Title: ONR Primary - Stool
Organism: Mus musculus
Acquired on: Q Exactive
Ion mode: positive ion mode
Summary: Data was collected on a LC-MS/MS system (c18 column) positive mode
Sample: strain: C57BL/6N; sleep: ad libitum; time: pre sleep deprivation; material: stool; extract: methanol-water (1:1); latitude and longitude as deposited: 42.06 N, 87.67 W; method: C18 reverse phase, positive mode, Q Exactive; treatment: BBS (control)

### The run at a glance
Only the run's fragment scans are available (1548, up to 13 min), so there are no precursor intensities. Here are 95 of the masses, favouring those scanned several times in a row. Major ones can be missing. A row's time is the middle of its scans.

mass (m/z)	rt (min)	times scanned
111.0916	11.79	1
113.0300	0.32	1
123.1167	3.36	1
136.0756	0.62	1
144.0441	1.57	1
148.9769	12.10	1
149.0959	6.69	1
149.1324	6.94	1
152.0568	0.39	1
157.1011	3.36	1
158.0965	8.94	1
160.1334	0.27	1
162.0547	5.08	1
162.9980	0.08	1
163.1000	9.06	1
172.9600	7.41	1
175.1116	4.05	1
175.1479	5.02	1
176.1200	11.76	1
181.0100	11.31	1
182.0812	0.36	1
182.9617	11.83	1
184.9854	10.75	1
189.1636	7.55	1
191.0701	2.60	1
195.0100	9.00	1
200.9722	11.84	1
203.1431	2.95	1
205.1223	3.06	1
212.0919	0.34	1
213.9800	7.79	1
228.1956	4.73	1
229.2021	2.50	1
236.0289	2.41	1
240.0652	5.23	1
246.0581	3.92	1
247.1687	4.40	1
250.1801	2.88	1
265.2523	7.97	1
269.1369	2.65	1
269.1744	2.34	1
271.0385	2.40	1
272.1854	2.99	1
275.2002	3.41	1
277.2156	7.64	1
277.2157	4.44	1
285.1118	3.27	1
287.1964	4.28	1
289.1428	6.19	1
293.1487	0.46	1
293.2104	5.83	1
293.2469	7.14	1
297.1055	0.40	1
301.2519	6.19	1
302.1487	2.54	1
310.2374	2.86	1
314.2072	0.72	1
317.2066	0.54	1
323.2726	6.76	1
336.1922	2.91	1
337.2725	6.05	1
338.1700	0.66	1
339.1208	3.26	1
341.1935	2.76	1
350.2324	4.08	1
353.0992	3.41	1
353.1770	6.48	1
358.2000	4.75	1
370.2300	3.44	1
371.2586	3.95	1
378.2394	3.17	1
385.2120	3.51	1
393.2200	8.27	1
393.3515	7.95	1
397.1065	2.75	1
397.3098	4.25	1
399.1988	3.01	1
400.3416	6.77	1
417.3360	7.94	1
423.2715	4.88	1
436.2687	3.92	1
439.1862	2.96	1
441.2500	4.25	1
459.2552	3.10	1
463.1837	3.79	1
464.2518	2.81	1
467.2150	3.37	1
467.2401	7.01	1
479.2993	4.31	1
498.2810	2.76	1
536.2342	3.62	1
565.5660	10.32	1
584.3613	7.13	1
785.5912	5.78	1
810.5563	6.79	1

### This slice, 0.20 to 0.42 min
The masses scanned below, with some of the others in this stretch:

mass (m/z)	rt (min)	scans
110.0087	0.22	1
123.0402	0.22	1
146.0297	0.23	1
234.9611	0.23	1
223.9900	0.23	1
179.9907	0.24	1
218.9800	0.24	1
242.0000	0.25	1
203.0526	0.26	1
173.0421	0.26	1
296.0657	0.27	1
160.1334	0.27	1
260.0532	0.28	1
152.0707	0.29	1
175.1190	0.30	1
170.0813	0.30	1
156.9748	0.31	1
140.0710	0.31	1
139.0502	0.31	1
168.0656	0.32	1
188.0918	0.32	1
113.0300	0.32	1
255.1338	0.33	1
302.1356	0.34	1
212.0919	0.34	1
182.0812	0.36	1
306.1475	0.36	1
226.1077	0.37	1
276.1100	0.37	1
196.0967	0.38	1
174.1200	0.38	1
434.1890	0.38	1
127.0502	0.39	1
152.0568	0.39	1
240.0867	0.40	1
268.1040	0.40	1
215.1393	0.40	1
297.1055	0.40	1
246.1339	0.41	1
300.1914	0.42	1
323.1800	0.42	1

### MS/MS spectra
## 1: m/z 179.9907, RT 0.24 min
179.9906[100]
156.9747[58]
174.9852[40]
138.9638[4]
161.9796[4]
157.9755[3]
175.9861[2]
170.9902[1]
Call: Reads as inorganic or metal-containing ion. (p = 0.80)

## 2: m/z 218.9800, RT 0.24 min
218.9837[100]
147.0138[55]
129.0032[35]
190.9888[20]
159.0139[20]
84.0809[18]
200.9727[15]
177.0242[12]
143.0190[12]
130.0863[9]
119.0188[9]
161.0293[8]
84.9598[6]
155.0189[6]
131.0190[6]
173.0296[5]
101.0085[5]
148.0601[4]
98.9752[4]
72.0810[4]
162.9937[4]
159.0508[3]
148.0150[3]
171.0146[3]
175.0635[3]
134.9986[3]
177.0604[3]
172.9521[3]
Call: Reads as inorganic or metal-containing ion. This scan alone may not settle the call. (p = 0.78)

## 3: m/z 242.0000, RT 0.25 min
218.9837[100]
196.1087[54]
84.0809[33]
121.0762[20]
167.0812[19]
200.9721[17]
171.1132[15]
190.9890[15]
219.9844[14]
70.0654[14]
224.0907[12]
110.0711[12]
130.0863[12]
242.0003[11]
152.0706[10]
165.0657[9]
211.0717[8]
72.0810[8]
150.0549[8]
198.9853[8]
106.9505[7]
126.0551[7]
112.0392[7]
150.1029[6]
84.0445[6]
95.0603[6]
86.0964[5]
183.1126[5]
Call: Reads as inorganic or metal-containing ion. This scan alone may not settle the call. (p = 0.77)

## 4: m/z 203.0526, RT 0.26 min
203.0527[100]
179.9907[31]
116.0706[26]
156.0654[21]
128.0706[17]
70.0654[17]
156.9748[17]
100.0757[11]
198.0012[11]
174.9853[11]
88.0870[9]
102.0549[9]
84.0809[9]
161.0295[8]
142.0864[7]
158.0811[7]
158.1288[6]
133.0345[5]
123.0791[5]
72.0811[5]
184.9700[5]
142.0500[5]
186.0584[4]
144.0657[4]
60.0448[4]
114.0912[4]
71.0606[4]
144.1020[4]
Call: Small ions: 71.0606 C3H7N2+, 60.0448 C2H6NO+.

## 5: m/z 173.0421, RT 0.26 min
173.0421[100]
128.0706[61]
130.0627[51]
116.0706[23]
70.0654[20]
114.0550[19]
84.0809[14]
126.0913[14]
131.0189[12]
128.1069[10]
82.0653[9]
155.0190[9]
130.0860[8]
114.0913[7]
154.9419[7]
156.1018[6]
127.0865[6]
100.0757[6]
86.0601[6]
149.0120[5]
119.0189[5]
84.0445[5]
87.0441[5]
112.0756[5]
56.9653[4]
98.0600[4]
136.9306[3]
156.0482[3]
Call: Small ions: 87.0441 C4H7O2+.

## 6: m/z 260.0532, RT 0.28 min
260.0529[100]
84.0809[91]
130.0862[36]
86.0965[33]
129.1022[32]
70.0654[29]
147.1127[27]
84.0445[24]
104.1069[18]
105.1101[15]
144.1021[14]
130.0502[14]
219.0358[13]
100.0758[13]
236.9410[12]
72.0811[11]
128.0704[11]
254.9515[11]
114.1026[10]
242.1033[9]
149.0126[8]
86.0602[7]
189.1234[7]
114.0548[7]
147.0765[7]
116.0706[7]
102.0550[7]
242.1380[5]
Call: Formula candidates: C6H15NO8P+, score 0.12. Small ions: 130.0502 C5H8NO3+, 116.0706 C5H10NO2+, 114.0548 C5H8NO2+, 104.1069 C5H14NO+, 102.0550 C4H8NO2+, 100.0758 C5H10NO+, 86.0602 C4H8NO+, 84.0445 C4H6NO+, 72.0811 C4H10N+, 70.0654 C4H8N+. Commonly read as 104.1069 (choline), 84.0445 (glutamate or glutamine fragment), 70.0654 (proline immonium), though other structures fit.

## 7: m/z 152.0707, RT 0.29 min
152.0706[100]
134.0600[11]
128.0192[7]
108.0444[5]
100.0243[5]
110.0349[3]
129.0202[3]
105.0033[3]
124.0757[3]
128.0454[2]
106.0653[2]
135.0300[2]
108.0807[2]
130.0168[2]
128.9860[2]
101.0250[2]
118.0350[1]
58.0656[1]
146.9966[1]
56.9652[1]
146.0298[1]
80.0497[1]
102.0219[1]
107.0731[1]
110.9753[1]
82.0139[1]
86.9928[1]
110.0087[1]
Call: The ion is C8H10NO2+.

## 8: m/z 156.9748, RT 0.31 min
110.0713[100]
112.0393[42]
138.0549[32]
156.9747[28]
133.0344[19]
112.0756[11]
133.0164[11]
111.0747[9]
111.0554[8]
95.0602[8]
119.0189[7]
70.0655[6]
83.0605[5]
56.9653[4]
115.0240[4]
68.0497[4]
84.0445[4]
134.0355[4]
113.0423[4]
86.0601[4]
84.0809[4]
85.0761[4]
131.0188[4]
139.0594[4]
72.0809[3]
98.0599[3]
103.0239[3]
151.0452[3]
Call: No confident match or formula.

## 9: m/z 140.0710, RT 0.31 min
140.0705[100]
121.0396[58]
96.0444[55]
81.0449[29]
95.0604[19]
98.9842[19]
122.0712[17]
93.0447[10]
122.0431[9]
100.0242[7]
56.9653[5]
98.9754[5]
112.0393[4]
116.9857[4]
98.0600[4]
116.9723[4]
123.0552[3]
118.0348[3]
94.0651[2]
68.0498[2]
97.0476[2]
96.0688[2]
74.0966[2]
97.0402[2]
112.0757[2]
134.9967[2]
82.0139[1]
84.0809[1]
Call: Small ions: 112.0393 C5H6NO2+, 98.0600 C5H8NO+, 96.0444 C5H6NO+, 95.0604 C5H7N2+, 93.0447 C5H5N2+, 81.0449 C4H5N2+.

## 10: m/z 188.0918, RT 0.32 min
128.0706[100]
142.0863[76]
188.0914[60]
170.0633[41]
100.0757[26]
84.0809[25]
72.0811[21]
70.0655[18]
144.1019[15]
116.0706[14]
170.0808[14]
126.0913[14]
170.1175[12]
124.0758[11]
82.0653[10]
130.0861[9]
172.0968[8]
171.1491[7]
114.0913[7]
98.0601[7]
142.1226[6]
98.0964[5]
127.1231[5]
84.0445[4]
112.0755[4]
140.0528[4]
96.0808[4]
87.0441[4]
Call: Ion C8H14NO4+, likely [M+H]+ of C8H13NO4; structure open. (p = 0.89).
Annotated peaks:
  188.0914: precursor
  170.0808: C8H12NO3+ loss of H2O
  144.1019: C7H14NO2+ loss of CO2
  142.0863: C7H12NO2+ loss of CH2O2
  130.0861: C6H12NO2+ loss of C2H2O2
  128.0706: C6H10NO2+ loss of C2H4O2
  126.0913: C7H12NO+ loss of CH2O3
  124.0758: C7H10NO+ loss of CH2O2 + H2O
  116.0706: C5H10NO2+ loss of C3H4O2
  114.0913: C6H12NO+ loss of C2H2O3
  112.0755: C6H10NO+ loss of C2H4O3
  100.0757: C5H10NO+ loss of C3H4O3
  98.0964: C6H12N+ loss of C2H2O4
  98.0601: C5H8NO+ loss of C3H6O3
  96.0808: C6H10N+ loss of C2H4O4
  87.0441: C4H7O2+
  84.0809: C5H10N+
  84.0445: C4H6NO+
  82.0653: C5H8N+
  72.0811: C4H10N+
  70.0655: C4H8N+

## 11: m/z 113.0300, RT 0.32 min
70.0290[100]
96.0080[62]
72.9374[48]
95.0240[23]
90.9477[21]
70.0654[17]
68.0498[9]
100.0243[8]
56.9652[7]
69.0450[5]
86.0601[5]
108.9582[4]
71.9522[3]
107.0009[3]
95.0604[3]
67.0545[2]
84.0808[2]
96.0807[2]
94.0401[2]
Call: Small ions: 68.0498 C4H6N+.

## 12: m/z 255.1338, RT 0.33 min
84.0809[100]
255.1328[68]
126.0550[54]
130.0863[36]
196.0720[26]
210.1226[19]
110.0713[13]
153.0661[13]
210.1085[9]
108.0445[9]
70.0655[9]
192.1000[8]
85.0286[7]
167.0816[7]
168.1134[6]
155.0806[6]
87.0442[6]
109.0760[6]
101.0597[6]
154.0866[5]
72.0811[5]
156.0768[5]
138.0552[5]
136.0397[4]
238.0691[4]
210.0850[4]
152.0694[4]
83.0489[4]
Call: Ion C12H19N2O4+, likely [M+H]+ of C12H18N2O4; structure open. (p = 0.76). Likely class: Carboxylic acids and derivatives.
Candidates for C12H18N2O4 [M+H]+, with the chance of each:
  Pyridosine, Cc1cc(=O)c(O)cn1CCCCC(N)C(=O)O 0.17
  Furosine, NC(CCCCNCC(=O)c1ccco1)C(=O)O 0.06
  other 0.77
Annotated peaks:
  255.1328: precursor
  196.0720: C10H12O4+•
  167.0816: C8H11N2O2+ loss of C4H8O2
  155.0806: C7H11N2O2+
  154.0866: C8H12NO2+
  153.0661: C7H9N2O2+
  138.0552: C7H8NO2+
  136.0397: C7H6NO2+
  130.0863: C6H12NO2+
  126.0550: C6H8NO2+
  109.0760: C6H9N2+
  108.0445: C6H6NO+
  101.0597: C5H9O2+
  87.0442: C4H7O2+
  85.0286: C4H5O2+
  84.0809: C5H10N+
  72.0811: C4H10N+
  70.0655: C4H8N+

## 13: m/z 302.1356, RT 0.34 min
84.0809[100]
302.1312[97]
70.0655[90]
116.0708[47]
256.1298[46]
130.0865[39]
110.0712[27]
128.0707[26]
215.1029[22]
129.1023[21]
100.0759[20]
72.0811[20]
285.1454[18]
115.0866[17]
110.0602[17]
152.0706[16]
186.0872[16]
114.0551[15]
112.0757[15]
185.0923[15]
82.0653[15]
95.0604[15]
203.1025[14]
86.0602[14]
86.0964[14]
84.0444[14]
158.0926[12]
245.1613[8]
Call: Formula candidates: C12H20N3O6+, score 0.67; C13H16N7O2+, score 0.12. The first would be C12H19N3O6 as [M+H]+. Assuming C12H20N3O6+: assigned product ions: 256.1298 C11H18N3O4+, 215.1029 C9H15N2O4+, 203.1025 C8H15N2O4+, 186.0872 C7H12N3O3+, 185.0923 C8H13N2O3+, 158.0926 C6H12N3O2+, 152.0706 C8H10NO2+, 130.0865 C6H12NO2+, 129.1023 C6H13N2O+, 128.0707 C6H10NO2+, 116.0708 C5H10NO2+, 115.0866 C5H11N2O+, 114.0551 C5H8NO2+, 112.0757 C6H10NO+, 110.0712 C5H8N3+, 110.0602 C6H8NO+, 100.0759 C5H10NO+, 95.0604 C5H7N2+, 86.0964 C5H12N+, 86.0602 C4H8NO+, 84.0809 C5H10N+, 84.0444 C4H6NO+, 82.0653 C5H8N+, 72.0811 C4H10N+, 70.0655 C4H8N+. Losses from the precursor: CH2O2 to 256.1298.

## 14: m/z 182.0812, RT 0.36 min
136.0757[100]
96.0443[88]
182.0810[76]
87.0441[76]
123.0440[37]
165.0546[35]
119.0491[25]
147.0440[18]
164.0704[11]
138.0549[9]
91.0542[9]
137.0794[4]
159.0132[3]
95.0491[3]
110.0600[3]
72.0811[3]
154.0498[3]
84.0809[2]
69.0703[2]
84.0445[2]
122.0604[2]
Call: [M+H]+ of C9H11NO3; best candidate, uncertain: Tyrosine, NC(Cc1ccc(O)cc1)C(=O)O. (p = 0.66).
Candidates for C9H11NO3 [M+H]+, with the chance of each:
  Tyrosine, NC(Cc1ccc(O)cc1)C(=O)O 0.66
  other 0.34
Annotated peaks:
  182.0810: precursor
  165.0546: C9H9O3+ loss of NH3
  164.0704: C9H10NO2+ loss of H2O
  147.0440: C9H7O2+ loss of H2O + NH3
  138.0549: C7H8NO2+ loss of C2H4O
  136.0757: C8H10NO+ loss of CH2O2
  123.0440: C7H7O2+ loss of C2H5NO
  119.0491: C8H7O+ loss of CH5NO2
  96.0443: C5H6NO+ loss of C4H6O2
  91.0542: C7H7+ loss of C2H5NO3
  87.0441: C4H7O2+ loss of C5H5NO

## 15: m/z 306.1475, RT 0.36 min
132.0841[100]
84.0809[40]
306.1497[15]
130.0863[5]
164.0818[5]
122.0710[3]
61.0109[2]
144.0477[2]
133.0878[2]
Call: Formula candidates: C12H24N3O4S+, score 0.76. The first would be C12H23N3O4S as [M+H]+. Assuming C12H24N3O4S+: fragments: 164.0818 C8H10N3O+, 132.0841 C6H14NS+, 130.0863 C6H12NO2+, 84.0809 C5H10N+.

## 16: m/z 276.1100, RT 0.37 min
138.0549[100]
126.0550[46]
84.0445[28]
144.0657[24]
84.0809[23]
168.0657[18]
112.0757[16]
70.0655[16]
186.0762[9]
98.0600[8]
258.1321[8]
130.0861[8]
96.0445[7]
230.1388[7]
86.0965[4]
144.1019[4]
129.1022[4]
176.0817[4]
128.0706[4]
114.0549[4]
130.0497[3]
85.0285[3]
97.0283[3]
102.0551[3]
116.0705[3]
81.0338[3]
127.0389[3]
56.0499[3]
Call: Best ion formula, uncertain: C12H19KN3O2+. Another ion of the same compound would help confirm this. (p = 0.50).
Annotated peaks:
  138.0549: C7H8NO2+
  130.0861: C6H12NO2+
  126.0550: C6H8NO2+
  112.0757: C6H10NO+
  98.0600: C5H8NO+
  96.0445: C5H6NO+
  86.0965: C5H12N+
  84.0809: C5H10N+
  84.0445: C4H6NO+
  70.0655: C4H8N+

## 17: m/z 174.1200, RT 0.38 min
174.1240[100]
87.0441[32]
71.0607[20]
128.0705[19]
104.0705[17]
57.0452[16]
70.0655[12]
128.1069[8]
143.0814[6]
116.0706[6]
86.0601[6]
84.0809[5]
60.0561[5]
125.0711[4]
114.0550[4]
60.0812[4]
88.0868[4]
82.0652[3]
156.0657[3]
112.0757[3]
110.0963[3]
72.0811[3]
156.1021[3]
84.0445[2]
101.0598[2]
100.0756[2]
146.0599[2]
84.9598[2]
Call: Small ions: 60.0812 C3H10N+.

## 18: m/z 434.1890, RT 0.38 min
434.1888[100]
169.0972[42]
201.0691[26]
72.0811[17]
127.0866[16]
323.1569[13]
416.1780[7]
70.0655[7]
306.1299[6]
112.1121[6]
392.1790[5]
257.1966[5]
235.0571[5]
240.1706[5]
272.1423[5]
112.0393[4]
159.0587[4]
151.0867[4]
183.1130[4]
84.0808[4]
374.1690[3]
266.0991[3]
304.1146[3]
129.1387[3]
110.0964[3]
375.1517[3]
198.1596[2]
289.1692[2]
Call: Ion C17H32N5O4S2+, likely [M+H]+ of C17H31N5O4S2; structure open. (p = 0.87). Likely class: Carboxylic acids and derivatives.
Annotated peaks:
  434.1888: precursor
  416.1780: C17H30N5O3S2+ loss of H2O
  392.1790: C15H30N5O3S2+ loss of C2H2O
  375.1517: C15H27N4O3S2+ loss of C2H5NO
  323.1569: C12H27N4O2S2+
  306.1299: C12H24N3O2S2+
  304.1146: C12H22N3O2S2+
  289.1692: C12H25N4O2S+
  272.1423: C12H22N3O2S+
  266.0991: C9H20N3O2S2+
  257.1966: C12H25N4O2+
  240.1706: C12H22N3O2+
  198.1596: C10H20N3O+
  183.1130: C9H15N2O2+
  169.0972: C8H13N2O2+
  159.0587: C6H11N2OS+
  151.0867: C8H11N2O+
  129.1387: C7H17N2+
  127.0866: C6H11N2O+
  112.1121: C7H14N+
  112.0393: C5H6NO2+
  110.0964: C7H12N+
  84.0808: C5H10N+
  72.0811: C4H10N+
  70.0655: C4H8N+

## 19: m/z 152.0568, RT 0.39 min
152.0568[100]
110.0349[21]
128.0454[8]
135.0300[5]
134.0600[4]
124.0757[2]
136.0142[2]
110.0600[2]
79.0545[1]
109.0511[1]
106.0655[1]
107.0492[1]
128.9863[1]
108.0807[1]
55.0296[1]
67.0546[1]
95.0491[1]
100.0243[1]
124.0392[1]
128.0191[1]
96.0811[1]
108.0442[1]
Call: The ion is C5H6N5O+. (p = 0.97). Likely class: Imidazopyrimidines. This scan alone may not settle the call.
Annotated peaks:
  152.0568: precursor
  135.0300: C5H3N4O+ loss of NH3
  110.0349: C4H4N3O+ loss of CH2N2
  109.0511: C4H5N4+ loss of HNCO

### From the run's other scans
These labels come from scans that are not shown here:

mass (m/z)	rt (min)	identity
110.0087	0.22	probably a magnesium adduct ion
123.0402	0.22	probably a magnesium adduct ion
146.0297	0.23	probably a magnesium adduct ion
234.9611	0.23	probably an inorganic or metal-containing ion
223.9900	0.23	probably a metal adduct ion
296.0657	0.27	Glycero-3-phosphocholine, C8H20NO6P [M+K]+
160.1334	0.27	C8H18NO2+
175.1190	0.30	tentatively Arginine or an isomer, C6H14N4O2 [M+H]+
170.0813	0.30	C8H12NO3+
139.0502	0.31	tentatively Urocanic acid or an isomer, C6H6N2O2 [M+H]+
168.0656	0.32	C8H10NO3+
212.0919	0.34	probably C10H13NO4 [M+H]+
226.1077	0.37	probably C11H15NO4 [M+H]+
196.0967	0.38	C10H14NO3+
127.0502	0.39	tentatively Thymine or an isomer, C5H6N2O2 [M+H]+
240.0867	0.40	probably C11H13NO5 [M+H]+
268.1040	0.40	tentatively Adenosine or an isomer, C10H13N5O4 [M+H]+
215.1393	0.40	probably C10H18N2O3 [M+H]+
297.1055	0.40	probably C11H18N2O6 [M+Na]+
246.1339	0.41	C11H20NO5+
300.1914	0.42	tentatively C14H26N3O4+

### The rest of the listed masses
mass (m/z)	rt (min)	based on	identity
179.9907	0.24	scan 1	probably an inorganic or metal-containing ion
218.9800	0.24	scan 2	probably an inorganic or metal-containing ion
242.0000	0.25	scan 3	probably an inorganic or metal-containing ion
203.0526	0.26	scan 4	unknown
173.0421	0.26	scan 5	unknown
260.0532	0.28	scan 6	unknown
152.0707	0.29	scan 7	probably C8H10NO2+
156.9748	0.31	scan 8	unknown
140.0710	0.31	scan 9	unknown
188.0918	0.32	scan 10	probably C8H13NO4 [M+H]+
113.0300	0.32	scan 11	unknown
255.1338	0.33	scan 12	probably C12H18N2O4 [M+H]+
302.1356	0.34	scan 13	unknown
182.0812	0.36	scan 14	tentatively Tyrosine, C9H11NO3 [M+H]+
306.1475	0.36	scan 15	unknown
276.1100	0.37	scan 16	tentatively C12H19KN3O2+
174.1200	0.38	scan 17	unknown
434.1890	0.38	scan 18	probably C17H31N5O4S2 [M+H]+
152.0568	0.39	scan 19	probably C5H6N5O+
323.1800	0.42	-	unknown